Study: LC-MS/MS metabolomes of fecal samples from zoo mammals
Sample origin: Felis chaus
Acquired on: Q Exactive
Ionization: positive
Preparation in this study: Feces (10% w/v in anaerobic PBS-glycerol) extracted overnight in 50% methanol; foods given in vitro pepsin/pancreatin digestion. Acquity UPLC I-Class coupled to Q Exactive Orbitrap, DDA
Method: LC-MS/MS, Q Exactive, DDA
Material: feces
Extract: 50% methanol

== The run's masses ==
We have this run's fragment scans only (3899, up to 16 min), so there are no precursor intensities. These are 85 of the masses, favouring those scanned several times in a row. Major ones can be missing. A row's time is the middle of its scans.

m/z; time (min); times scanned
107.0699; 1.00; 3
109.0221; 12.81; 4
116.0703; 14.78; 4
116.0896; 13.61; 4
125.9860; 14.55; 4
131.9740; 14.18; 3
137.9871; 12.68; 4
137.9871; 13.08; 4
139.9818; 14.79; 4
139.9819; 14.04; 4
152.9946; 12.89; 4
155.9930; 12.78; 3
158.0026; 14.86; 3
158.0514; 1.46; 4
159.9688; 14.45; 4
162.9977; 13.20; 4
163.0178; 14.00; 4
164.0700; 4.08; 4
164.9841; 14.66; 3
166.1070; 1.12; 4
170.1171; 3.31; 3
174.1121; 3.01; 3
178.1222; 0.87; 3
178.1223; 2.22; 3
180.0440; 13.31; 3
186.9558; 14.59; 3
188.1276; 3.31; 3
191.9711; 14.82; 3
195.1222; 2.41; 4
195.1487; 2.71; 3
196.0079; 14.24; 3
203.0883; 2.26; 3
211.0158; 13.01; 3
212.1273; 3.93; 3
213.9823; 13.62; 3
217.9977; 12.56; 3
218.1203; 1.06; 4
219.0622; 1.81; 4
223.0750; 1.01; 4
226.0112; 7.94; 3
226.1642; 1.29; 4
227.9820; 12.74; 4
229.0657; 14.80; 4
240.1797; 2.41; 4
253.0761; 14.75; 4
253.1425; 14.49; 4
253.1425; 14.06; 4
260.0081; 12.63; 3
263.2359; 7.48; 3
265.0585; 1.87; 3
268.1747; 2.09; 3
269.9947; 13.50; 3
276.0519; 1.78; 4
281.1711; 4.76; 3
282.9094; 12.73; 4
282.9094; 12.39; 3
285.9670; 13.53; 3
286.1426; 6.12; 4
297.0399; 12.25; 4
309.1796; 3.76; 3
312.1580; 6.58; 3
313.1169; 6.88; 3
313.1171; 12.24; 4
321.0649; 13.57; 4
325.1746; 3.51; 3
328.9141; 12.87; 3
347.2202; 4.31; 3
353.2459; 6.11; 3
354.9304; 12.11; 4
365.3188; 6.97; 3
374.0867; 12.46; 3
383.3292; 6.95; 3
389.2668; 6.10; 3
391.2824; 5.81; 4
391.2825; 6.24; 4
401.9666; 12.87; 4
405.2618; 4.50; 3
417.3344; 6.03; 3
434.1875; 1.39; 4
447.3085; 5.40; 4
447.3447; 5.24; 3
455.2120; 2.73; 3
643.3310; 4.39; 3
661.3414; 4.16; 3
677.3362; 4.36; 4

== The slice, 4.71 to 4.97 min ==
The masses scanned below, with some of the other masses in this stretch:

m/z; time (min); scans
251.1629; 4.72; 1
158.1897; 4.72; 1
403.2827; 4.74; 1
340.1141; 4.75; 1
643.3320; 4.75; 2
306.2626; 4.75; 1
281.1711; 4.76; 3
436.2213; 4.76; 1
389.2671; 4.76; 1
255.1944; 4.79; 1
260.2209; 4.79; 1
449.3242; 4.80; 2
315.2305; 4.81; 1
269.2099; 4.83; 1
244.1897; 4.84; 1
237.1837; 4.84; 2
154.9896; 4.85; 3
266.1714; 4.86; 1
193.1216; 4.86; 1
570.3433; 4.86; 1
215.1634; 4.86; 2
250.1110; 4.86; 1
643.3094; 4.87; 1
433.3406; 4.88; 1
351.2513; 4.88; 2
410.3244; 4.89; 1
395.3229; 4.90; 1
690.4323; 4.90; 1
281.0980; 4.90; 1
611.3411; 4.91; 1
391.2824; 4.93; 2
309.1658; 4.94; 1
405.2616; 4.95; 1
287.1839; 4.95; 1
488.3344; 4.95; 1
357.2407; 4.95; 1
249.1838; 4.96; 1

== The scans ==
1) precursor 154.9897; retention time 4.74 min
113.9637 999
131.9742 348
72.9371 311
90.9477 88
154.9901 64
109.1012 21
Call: Reads as inorganic or metal-containing ion. (p = 0.80)

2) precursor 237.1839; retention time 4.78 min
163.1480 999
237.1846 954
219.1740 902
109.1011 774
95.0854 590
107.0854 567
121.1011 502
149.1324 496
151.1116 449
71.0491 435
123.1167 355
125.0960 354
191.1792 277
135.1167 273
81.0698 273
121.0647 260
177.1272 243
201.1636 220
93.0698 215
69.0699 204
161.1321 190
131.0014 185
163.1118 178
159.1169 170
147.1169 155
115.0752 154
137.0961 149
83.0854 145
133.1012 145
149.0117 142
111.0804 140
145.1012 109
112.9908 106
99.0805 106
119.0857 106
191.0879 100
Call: Ion formula C15H25O2+; adduct and structure open. (p = 1.00).
Peak formulas, by exact mass: m/z 69.0699 C5H9+ loss of C10H16O2; m/z 71.0491 C4H7O+ loss of C11H18O; m/z 81.0698 C6H9+ loss of C9H16O2; m/z 83.0854 C6H11+ loss of C9H14O2; m/z 93.0698 C7H9+ loss of C8H16O2; m/z 95.0854 C7H11+ loss of C8H14O2; m/z 99.0805 C6H11O+ loss of C9H14O; m/z 107.0854 C8H11+ loss of C7H14O2; m/z 109.1011 C8H13+ loss of C7H12O2; m/z 111.0804 C7H11O+ loss of C8H14O; m/z 115.0752 C6H11O2+ loss of C9H14; m/z 119.0857 C9H11+ loss of C6H14O2; m/z 121.0647 C8H9O+ loss of C7H16O; m/z 121.1011 C9H13+ loss of C6H12O2; m/z 123.1167 C9H15+ loss of C6H10O2; m/z 125.0960 C8H13O+ loss of C7H12O; m/z 133.1012 C10H13+ loss of C5H12O2; m/z 135.1167 C10H15+ loss of C5H10O2; m/z 137.0961 C9H13O+ loss of C6H12O; m/z 147.1169 C11H15+ loss of C4H10O2; m/z 149.1324 C11H17+ loss of C4H8O2; m/z 151.1116 C10H15O+ loss of C5H10O; m/z 159.1169 C12H15+; m/z 161.1321 C12H17+ loss of C3H8O2; m/z 163.1118 C11H15O+ loss of C4H10O; m/z 163.1480 C12H19+ loss of C3H6O2; m/z 177.1272 C12H17O+ loss of C3H8O; m/z 191.1792 C14H23+ loss of CH2O2; m/z 201.1636 C15H21+ loss of 2 H2O; m/z 219.1740 C15H23O+ loss of H2O; m/z 237.1846 precursor

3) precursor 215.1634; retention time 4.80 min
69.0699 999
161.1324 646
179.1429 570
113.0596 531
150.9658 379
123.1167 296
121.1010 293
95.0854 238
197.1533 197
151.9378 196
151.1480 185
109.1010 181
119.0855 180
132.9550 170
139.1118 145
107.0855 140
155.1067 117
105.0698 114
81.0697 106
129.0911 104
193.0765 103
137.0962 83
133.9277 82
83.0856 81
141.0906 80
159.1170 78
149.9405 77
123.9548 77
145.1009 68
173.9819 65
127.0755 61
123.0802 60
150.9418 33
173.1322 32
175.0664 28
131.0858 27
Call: Ion formula C12H23O3+; adduct and structure open. (p = 1.00).
Peak formulas, by exact mass: m/z 69.0699 C5H9+ loss of C7H14O3; m/z 81.0697 C6H9+ loss of C6H14O3; m/z 83.0856 C6H11+ loss of C6H12O3; m/z 95.0854 C7H11+ loss of C5H12O3; m/z 105.0698 C8H9+; m/z 107.0855 C8H11+; m/z 109.1010 C8H13+ loss of C4H10O3; m/z 113.0596 C6H9O2+ loss of C6H14O; m/z 119.0855 C9H11+; m/z 121.1010 C9H13+; m/z 123.1167 C9H15+ loss of C3H8O3; m/z 127.0755 C7H11O2+ loss of C5H12O; m/z 129.0911 C7H13O2+ loss of C5H10O; m/z 137.0962 C9H13O+; m/z 139.1118 C9H15O+ loss of C3H8O2; m/z 141.0906 C8H13O2+ loss of C4H10O; m/z 145.1009 C11H13+; m/z 151.1480 C11H19+ loss of CH2O2 + H2O; m/z 155.1067 C9H15O2+ loss of C3H8O; m/z 161.1324 C12H17+ loss of 3 H2O; m/z 179.1429 C12H19O+ loss of 2 H2O; m/z 197.1533 C12H21O2+ loss of H2O

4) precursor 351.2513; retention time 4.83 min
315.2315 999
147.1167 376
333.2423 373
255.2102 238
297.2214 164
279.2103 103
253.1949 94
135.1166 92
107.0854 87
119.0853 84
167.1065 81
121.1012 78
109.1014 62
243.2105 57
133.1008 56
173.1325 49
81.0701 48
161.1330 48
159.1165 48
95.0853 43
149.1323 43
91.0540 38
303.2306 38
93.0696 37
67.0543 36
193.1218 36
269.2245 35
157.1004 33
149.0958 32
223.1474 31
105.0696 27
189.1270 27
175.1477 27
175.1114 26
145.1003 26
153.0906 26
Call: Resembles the [M+H-H2O]+ spectrum of aphidicolin (CC1(CO)C(O)CCC2(C)C1CCC1CC3CC12CCC3(O)CO, m/z 321.2424); the precursor differs by +CH2O. Ion formula C21H35O4+. The formula is firmer than the structure.
Peak formulas, by exact mass: m/z 67.0543 C5H7+; m/z 81.0701 C6H9+; m/z 91.0540 C7H7+; m/z 93.0696 C7H9+; m/z 95.0853 C7H11+; m/z 105.0696 C8H9+; m/z 107.0854 C8H11+; m/z 109.1014 C8H13+; m/z 119.0853 C9H11+; m/z 121.1012 C9H13+; m/z 133.1008 C10H13+; m/z 135.1166 C10H15+; m/z 145.1003 C11H13+; m/z 147.1167 C11H15+; m/z 149.0958 C10H13O+; m/z 149.1323 C11H17+; m/z 157.1004 C12H13+; m/z 159.1165 C12H15+ loss of C9H20O4; m/z 161.1330 C12H17+ loss of C9H18O4; m/z 173.1325 C13H17+ loss of C8H18O4; m/z 175.1114 C12H15O+ loss of C9H20O3; m/z 175.1477 C13H19+ loss of C8H16O4; m/z 189.1270 C13H17O+ loss of C8H18O3; m/z 255.2102 C19H27+; m/z 297.2214 C21H29O+ loss of 3 H2O; m/z 303.2306 C20H31O2+ loss of CH4O2; m/z 315.2315 C21H31O2+ loss of 2 H2O; m/z 333.2423 C21H33O3+ loss of H2O

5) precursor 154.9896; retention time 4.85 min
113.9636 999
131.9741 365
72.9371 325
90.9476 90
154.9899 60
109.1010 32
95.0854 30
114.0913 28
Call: Reads as inorganic or metal-containing ion. (p = 0.80)

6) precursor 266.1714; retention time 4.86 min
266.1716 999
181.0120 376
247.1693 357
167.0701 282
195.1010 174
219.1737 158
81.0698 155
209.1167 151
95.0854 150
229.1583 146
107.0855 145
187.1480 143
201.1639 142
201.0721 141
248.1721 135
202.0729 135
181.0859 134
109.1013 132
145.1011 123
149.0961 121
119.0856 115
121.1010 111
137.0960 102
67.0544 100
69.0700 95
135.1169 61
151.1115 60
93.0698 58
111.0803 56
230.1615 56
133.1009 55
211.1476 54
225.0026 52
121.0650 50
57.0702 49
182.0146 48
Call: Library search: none. No formula scored well. By mass alone: 111.0803 C7H11O+, 109.1013 C8H13+, 95.0854 C7H11+, 81.0698 C6H9+, 69.0700 C5H9+, 67.0544 C5H7+, 57.0702 C4H9+.

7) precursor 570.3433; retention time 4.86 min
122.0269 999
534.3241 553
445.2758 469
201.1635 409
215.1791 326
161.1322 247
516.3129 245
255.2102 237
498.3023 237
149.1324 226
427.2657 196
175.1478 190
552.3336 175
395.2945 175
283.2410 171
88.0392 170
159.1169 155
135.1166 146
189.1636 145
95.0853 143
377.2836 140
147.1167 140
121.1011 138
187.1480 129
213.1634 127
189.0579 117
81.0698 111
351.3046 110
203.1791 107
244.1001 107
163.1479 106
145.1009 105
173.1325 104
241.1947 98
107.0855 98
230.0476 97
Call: Likely formula C30H51NO7S ([M+H]+, ion C30H52NO7S+). (p = 0.81). Likely class: Steroids and steroid derivatives. This scan alone may not settle the call.
Peak formulas, by exact mass: m/z 81.0698 C6H9+; m/z 88.0392 C3H6NO2+; m/z 95.0853 C7H11+; m/z 107.0855 C8H11+; m/z 121.1011 C9H13+; m/z 122.0269 C3H8NO2S+; m/z 135.1166 C10H15+; m/z 145.1009 C11H13+; m/z 147.1167 C11H15+; m/z 149.1324 C11H17+; m/z 159.1169 C12H15+; m/z 161.1322 C12H17+; m/z 163.1479 C12H19+; m/z 173.1325 C13H17+; m/z 175.1478 C13H19+; m/z 187.1480 C14H19+; m/z 189.0579 C8H13O3S+; m/z 189.1636 C14H21+; m/z 201.1635 C15H21+; m/z 203.1791 C15H23+; m/z 213.1634 C16H21+; m/z 215.1791 C16H23+; m/z 230.0476 C9H12NO4S+; m/z 241.1947 C18H25+; m/z 244.1001 C11H18NO3S+; m/z 255.2102 C19H27+; m/z 283.2410 C21H31+; m/z 351.3046 C26H39+; m/z 377.2836 C27H37O+; m/z 395.2945 C27H39O2+; m/z 427.2657 C27H39O2S+; m/z 445.2758 C27H41O3S+; m/z 498.3023 C30H44NO3S+; m/z 516.3129 C30H46NO4S+ loss of 3 H2O; m/z 534.3241 C30H48NO5S+ loss of 2 H2O; m/z 552.3336 C30H50NO6S+ loss of H2O

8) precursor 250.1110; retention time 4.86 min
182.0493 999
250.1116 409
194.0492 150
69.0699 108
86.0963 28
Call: Tentatively N-(3-methylbut-2-enyl)-2-methylsulfanyl-7H-purin-6-amine, CSc1nc(NCC=C(C)C)c2[nH]cnc2n1 (C11H15N5S, [M+H]+). (p = 0.62).
Peak formulas, by exact mass: m/z 69.0699 C5H9+ loss of C6H7N5S; m/z 182.0493 C6H8N5S+ loss of C5H8; m/z 194.0492 C7H8N5S+ loss of C4H8; m/z 250.1116 precursor
Structure candidates for C11H15N5S [M+H]+, most likely first: N-(3-methylbut-2-enyl)-2-methylsulfanyl-7H-purin-6-amine, CSc1nc(NCC=C(C)C)c2[nH]cnc2n1, p=0.62; other, p=0.38

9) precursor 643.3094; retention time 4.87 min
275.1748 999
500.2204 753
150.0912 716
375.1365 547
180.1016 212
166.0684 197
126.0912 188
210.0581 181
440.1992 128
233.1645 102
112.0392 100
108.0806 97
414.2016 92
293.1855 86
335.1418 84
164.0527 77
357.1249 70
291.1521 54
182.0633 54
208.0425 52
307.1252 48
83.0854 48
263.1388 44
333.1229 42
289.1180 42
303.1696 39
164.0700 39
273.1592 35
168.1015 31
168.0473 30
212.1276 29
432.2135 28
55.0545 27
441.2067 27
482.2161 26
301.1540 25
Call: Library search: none. No formula scored well. By mass alone: 150.0912 C9H12NO+, 126.0912 C7H12NO+, 112.0392 C5H6NO2+, 108.0806 C7H10N+.

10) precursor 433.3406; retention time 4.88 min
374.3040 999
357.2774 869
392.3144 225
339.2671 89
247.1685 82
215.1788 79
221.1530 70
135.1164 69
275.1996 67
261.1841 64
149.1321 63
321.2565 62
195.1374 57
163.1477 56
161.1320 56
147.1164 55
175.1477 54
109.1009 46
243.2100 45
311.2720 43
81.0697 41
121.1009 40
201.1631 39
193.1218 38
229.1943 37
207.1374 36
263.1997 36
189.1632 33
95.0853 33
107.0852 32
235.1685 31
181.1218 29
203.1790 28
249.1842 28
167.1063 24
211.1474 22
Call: Ion formula C26H45N2O3+; adduct and structure open. Another ion of the same compound would help confirm this. (p = 0.91).
Peak formulas, by exact mass: m/z 81.0697 C6H9+; m/z 109.1009 C8H13+; m/z 135.1164 C10H15+; m/z 147.1164 C11H15+; m/z 149.1321 C11H17+; m/z 161.1320 C12H17+; m/z 163.1477 C12H19+; m/z 175.1477 C13H19+; m/z 195.1374 C12H19O2+; m/z 215.1788 C16H23+; m/z 221.1530 C14H21O2+; m/z 243.2100 C18H27+ loss of C8H18N2O3; m/z 247.1685 C16H23O2+ loss of C10H22N2O; m/z 261.1841 C17H25O2+ loss of C9H20N2O; m/z 275.1996 C18H27O2+ loss of C8H18N2O; m/z 311.2720 C23H35+ loss of C3H10N2O3; m/z 321.2565 C24H33+; m/z 339.2671 C24H35O+; m/z 357.2774 C24H37O2+ loss of C2H8N2O; m/z 374.3040 C24H40NO2+ loss of C2H5NO; m/z 392.3144 C24H42NO3+ loss of C2H3N

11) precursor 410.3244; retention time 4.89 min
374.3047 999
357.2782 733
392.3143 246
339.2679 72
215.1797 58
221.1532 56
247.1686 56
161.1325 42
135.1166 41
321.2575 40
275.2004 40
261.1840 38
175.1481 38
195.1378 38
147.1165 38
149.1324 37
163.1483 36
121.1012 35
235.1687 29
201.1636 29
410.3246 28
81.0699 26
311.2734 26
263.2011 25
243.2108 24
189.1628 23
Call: Ion formula C24H44NO4+; adduct and structure open. (p = 0.99).
Peak formulas, by exact mass: m/z 135.1166 C10H15+; m/z 161.1325 C12H17+; m/z 215.1797 C16H23+; m/z 221.1532 C14H21O2+ loss of C10H23NO2; m/z 321.2575 C24H33+; m/z 339.2679 C24H35O+; m/z 357.2782 C24H37O2+ loss of 2 H2O + NH3; m/z 374.3047 C24H40NO2+ loss of 2 H2O; m/z 392.3143 C24H42NO3+ loss of H2O; m/z 410.3246 precursor

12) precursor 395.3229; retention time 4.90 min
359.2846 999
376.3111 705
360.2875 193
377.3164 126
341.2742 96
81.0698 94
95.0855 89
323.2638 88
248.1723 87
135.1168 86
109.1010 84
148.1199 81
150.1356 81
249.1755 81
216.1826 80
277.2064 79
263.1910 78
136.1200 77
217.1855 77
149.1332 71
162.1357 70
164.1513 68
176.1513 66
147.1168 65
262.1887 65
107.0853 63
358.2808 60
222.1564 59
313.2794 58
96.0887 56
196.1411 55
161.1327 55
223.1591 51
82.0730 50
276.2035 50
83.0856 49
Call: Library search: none. No formula scored well. By mass alone: 161.1327 C12H17+, 147.1168 C11H15+, 135.1168 C10H15+, 109.1010 C8H13+, 107.0853 C8H11+, 95.0855 C7H11+, 81.0698 C6H9+.

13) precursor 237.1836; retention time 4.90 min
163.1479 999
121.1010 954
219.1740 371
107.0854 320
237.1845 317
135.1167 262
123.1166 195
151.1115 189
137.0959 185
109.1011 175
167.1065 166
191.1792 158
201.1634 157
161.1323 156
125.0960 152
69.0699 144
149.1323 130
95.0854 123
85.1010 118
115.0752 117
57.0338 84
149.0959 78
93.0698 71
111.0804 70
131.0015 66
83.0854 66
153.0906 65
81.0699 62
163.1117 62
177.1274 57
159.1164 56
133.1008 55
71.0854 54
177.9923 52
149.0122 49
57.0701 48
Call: Ion formula C15H25O2+; adduct and structure open. (p = 1.00).
Peak formulas, by exact mass: m/z 57.0338 C3H5O+ loss of C12H20O; m/z 57.0701 C4H9+ loss of C11H16O2; m/z 69.0699 C5H9+ loss of C10H16O2; m/z 71.0854 C5H11+ loss of C10H14O2; m/z 81.0699 C6H9+ loss of C9H16O2; m/z 83.0854 C6H11+ loss of C9H14O2; m/z 85.1010 C6H13+ loss of C9H12O2; m/z 93.0698 C7H9+ loss of C8H16O2; m/z 95.0854 C7H11+ loss of C8H14O2; m/z 107.0854 C8H11+ loss of C7H14O2; m/z 109.1011 C8H13+ loss of C7H12O2; m/z 111.0804 C7H11O+ loss of C8H14O; m/z 115.0752 C6H11O2+ loss of C9H14; m/z 121.1010 C9H13+ loss of C6H12O2; m/z 123.1166 C9H15+ loss of C6H10O2; m/z 125.0960 C8H13O+ loss of C7H12O; m/z 133.1008 C10H13+ loss of C5H12O2; m/z 135.1167 C10H15+ loss of C5H10O2; m/z 137.0959 C9H13O+ loss of C6H12O; m/z 149.0959 C10H13O+ loss of C5H12O; m/z 149.1323 C11H17+ loss of C4H8O2; m/z 151.1115 C10H15O+ loss of C5H10O; m/z 153.0906 C9H13O2+ loss of C6H12; m/z 159.1164 C12H15+; m/z 161.1323 C12H17+ loss of C3H8O2; m/z 163.1117 C11H15O+ loss of C4H10O; m/z 163.1479 C12H19+ loss of C3H6O2; m/z 167.1065 C10H15O2+ loss of C5H10; m/z 177.1274 C12H17O+ loss of C3H8O; m/z 191.1792 C14H23+ loss of CH2O2; m/z 201.1634 C15H21+ loss of 2 H2O; m/z 219.1740 C15H23O+ loss of H2O; m/z 237.1845 precursor

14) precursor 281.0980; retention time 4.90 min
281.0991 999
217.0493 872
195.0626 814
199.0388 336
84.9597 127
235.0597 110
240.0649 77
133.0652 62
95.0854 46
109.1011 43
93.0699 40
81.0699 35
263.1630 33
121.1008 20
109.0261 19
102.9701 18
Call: Tentative composition C12H18NaO6+.

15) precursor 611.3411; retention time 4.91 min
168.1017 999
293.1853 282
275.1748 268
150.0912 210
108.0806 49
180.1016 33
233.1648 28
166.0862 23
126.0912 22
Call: Tentative composition C33H47N4O7+. (p = 0.85). Likely class: Tetrapyrroles and derivatives.
Peak formulas, by exact mass: m/z 108.0806 C7H10N+; m/z 150.0912 C9H12NO+; m/z 168.1017 C9H14NO2+; m/z 275.1748 C16H23N2O2+; m/z 293.1853 C16H25N2O3+

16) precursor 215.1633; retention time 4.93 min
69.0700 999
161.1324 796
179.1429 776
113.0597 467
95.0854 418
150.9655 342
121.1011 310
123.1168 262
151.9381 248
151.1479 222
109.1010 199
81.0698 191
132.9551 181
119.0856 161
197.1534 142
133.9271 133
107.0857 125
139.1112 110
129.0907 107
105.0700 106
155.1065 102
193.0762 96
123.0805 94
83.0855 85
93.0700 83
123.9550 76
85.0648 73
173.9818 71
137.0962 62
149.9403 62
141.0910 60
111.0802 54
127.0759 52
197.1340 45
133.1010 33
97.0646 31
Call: Likely formula C12H22O3 ([M+H]+, ion C12H23O3+). (p = 0.96).
Peak formulas, by exact mass: m/z 69.0700 C5H9+ loss of C7H14O3; m/z 81.0698 C6H9+ loss of C6H14O3; m/z 83.0855 C6H11+ loss of C6H12O3; m/z 85.0648 C5H9O+ loss of C7H14O2; m/z 93.0700 C7H9+; m/z 95.0854 C7H11+ loss of C5H12O3; m/z 105.0700 C8H9+; m/z 107.0857 C8H11+; m/z 109.1010 C8H13+ loss of C4H10O3; m/z 111.0802 C7H11O+ loss of C5H12O2; m/z 113.0597 C6H9O2+ loss of C6H14O; m/z 119.0856 C9H11+; m/z 121.1011 C9H13+; m/z 123.1168 C9H15+ loss of C3H8O3; m/z 127.0759 C7H11O2+ loss of C5H12O; m/z 129.0907 C7H13O2+ loss of C5H10O; m/z 137.0962 C9H13O+; m/z 139.1112 C9H15O+ loss of C3H8O2; m/z 141.0910 C8H13O2+ loss of C4H10O; m/z 151.1479 C11H19+ loss of CH2O2 + H2O; m/z 155.1065 C9H15O2+ loss of C3H8O; m/z 161.1324 C12H17+ loss of 3 H2O; m/z 179.1429 C12H19O+ loss of 2 H2O; m/z 197.1534 C12H21O2+ loss of H2O

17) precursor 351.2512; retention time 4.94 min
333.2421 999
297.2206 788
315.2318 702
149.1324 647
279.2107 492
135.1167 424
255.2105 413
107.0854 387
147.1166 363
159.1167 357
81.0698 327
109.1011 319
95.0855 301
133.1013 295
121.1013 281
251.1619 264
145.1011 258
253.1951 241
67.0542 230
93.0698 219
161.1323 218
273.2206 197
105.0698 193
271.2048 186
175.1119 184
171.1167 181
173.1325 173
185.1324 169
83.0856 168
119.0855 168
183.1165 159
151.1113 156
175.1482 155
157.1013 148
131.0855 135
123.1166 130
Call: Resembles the [M+H-H2O]+ spectrum of aphidicolin (CC1(CO)C(O)CCC2(C)C1CCC1CC3CC12CCC3(O)CO, m/z 321.2424); the precursor differs by +CH2O. Ion formula C21H35O4+. Treat the relationship as a lead only.
Peak formulas, by exact mass: m/z 67.0542 C5H7+; m/z 81.0698 C6H9+; m/z 93.0698 C7H9+; m/z 95.0855 C7H11+; m/z 105.0698 C8H9+; m/z 107.0854 C8H11+; m/z 109.1011 C8H13+; m/z 119.0855 C9H11+; m/z 121.1013 C9H13+; m/z 123.1166 C9H15+; m/z 131.0855 C10H11+; m/z 133.1013 C10H13+; m/z 135.1167 C10H15+; m/z 145.1011 C11H13+; m/z 147.1166 C11H15+; m/z 149.1324 C11H17+; m/z 151.1113 C10H15O+; m/z 157.1013 C12H13+; m/z 159.1167 C12H15+ loss of C9H20O4; m/z 161.1323 C12H17+ loss of C9H18O4; m/z 171.1167 C13H15+; m/z 173.1325 C13H17+ loss of C8H18O4; m/z 175.1119 C12H15O+ loss of C9H20O3; m/z 175.1482 C13H19+ loss of C8H16O4; m/z 185.1324 C14H17+; m/z 255.2105 C19H27+; m/z 273.2206 C19H29O+ loss of C2H6O3; m/z 297.2206 C21H29O+ loss of 3 H2O; m/z 315.2318 C21H31O2+ loss of 2 H2O; m/z 333.2421 C21H33O3+ loss of H2O

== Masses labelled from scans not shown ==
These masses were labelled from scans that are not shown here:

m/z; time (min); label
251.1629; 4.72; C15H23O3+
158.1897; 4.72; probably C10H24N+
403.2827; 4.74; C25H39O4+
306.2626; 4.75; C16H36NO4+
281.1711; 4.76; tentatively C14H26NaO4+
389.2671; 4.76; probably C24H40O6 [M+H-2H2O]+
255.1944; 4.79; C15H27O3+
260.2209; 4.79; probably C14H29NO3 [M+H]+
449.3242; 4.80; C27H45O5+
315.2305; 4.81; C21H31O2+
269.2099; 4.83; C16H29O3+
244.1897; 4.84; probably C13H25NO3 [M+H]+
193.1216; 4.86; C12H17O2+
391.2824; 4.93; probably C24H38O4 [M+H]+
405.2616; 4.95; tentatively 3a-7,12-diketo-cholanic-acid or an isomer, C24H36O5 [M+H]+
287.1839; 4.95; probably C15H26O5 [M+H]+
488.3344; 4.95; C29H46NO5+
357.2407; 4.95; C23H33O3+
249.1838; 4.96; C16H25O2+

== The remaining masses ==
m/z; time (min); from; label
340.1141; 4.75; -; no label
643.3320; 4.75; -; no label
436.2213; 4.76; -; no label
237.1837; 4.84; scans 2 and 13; C15H25O2+
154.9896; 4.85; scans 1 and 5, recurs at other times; probably an inorganic or metal-containing ion (perhaps background, or a peak's tail)
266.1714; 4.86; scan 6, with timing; probably [M+Na]+ of the molecule that gives 244.1897 (C13H25NO3)
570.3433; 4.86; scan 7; probably C30H51NO7S [M+H]+
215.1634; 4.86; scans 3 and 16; probably C12H22O3 [M+H]+
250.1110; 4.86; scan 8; tentatively N-(3-methylbut-2-enyl)-2-methylsulfanyl-7H-purin-6-amine, C11H15N5S [M+H]+
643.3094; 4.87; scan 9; no label
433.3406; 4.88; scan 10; probably C26H45N2O3+
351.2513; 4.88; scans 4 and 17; C21H35O4+
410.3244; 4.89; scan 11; C24H44NO4+
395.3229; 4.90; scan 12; no label
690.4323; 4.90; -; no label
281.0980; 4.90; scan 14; tentatively C12H18NaO6+
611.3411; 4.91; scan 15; tentatively C33H47N4O7+
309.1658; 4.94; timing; probably [M+Na]+ of the molecule that gives 287.1839 (C15H26O5)

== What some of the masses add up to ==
- At 4.84 min, 2 masses probably come from one molecule, C13H25NO3: 244.1897 [M+H]+ and 266.1714 [M+Na]+.
- At 4.95 min, 2 masses probably come from one molecule, C15H26O5: 287.1839 [M+H]+ and 309.1658 [M+Na]+.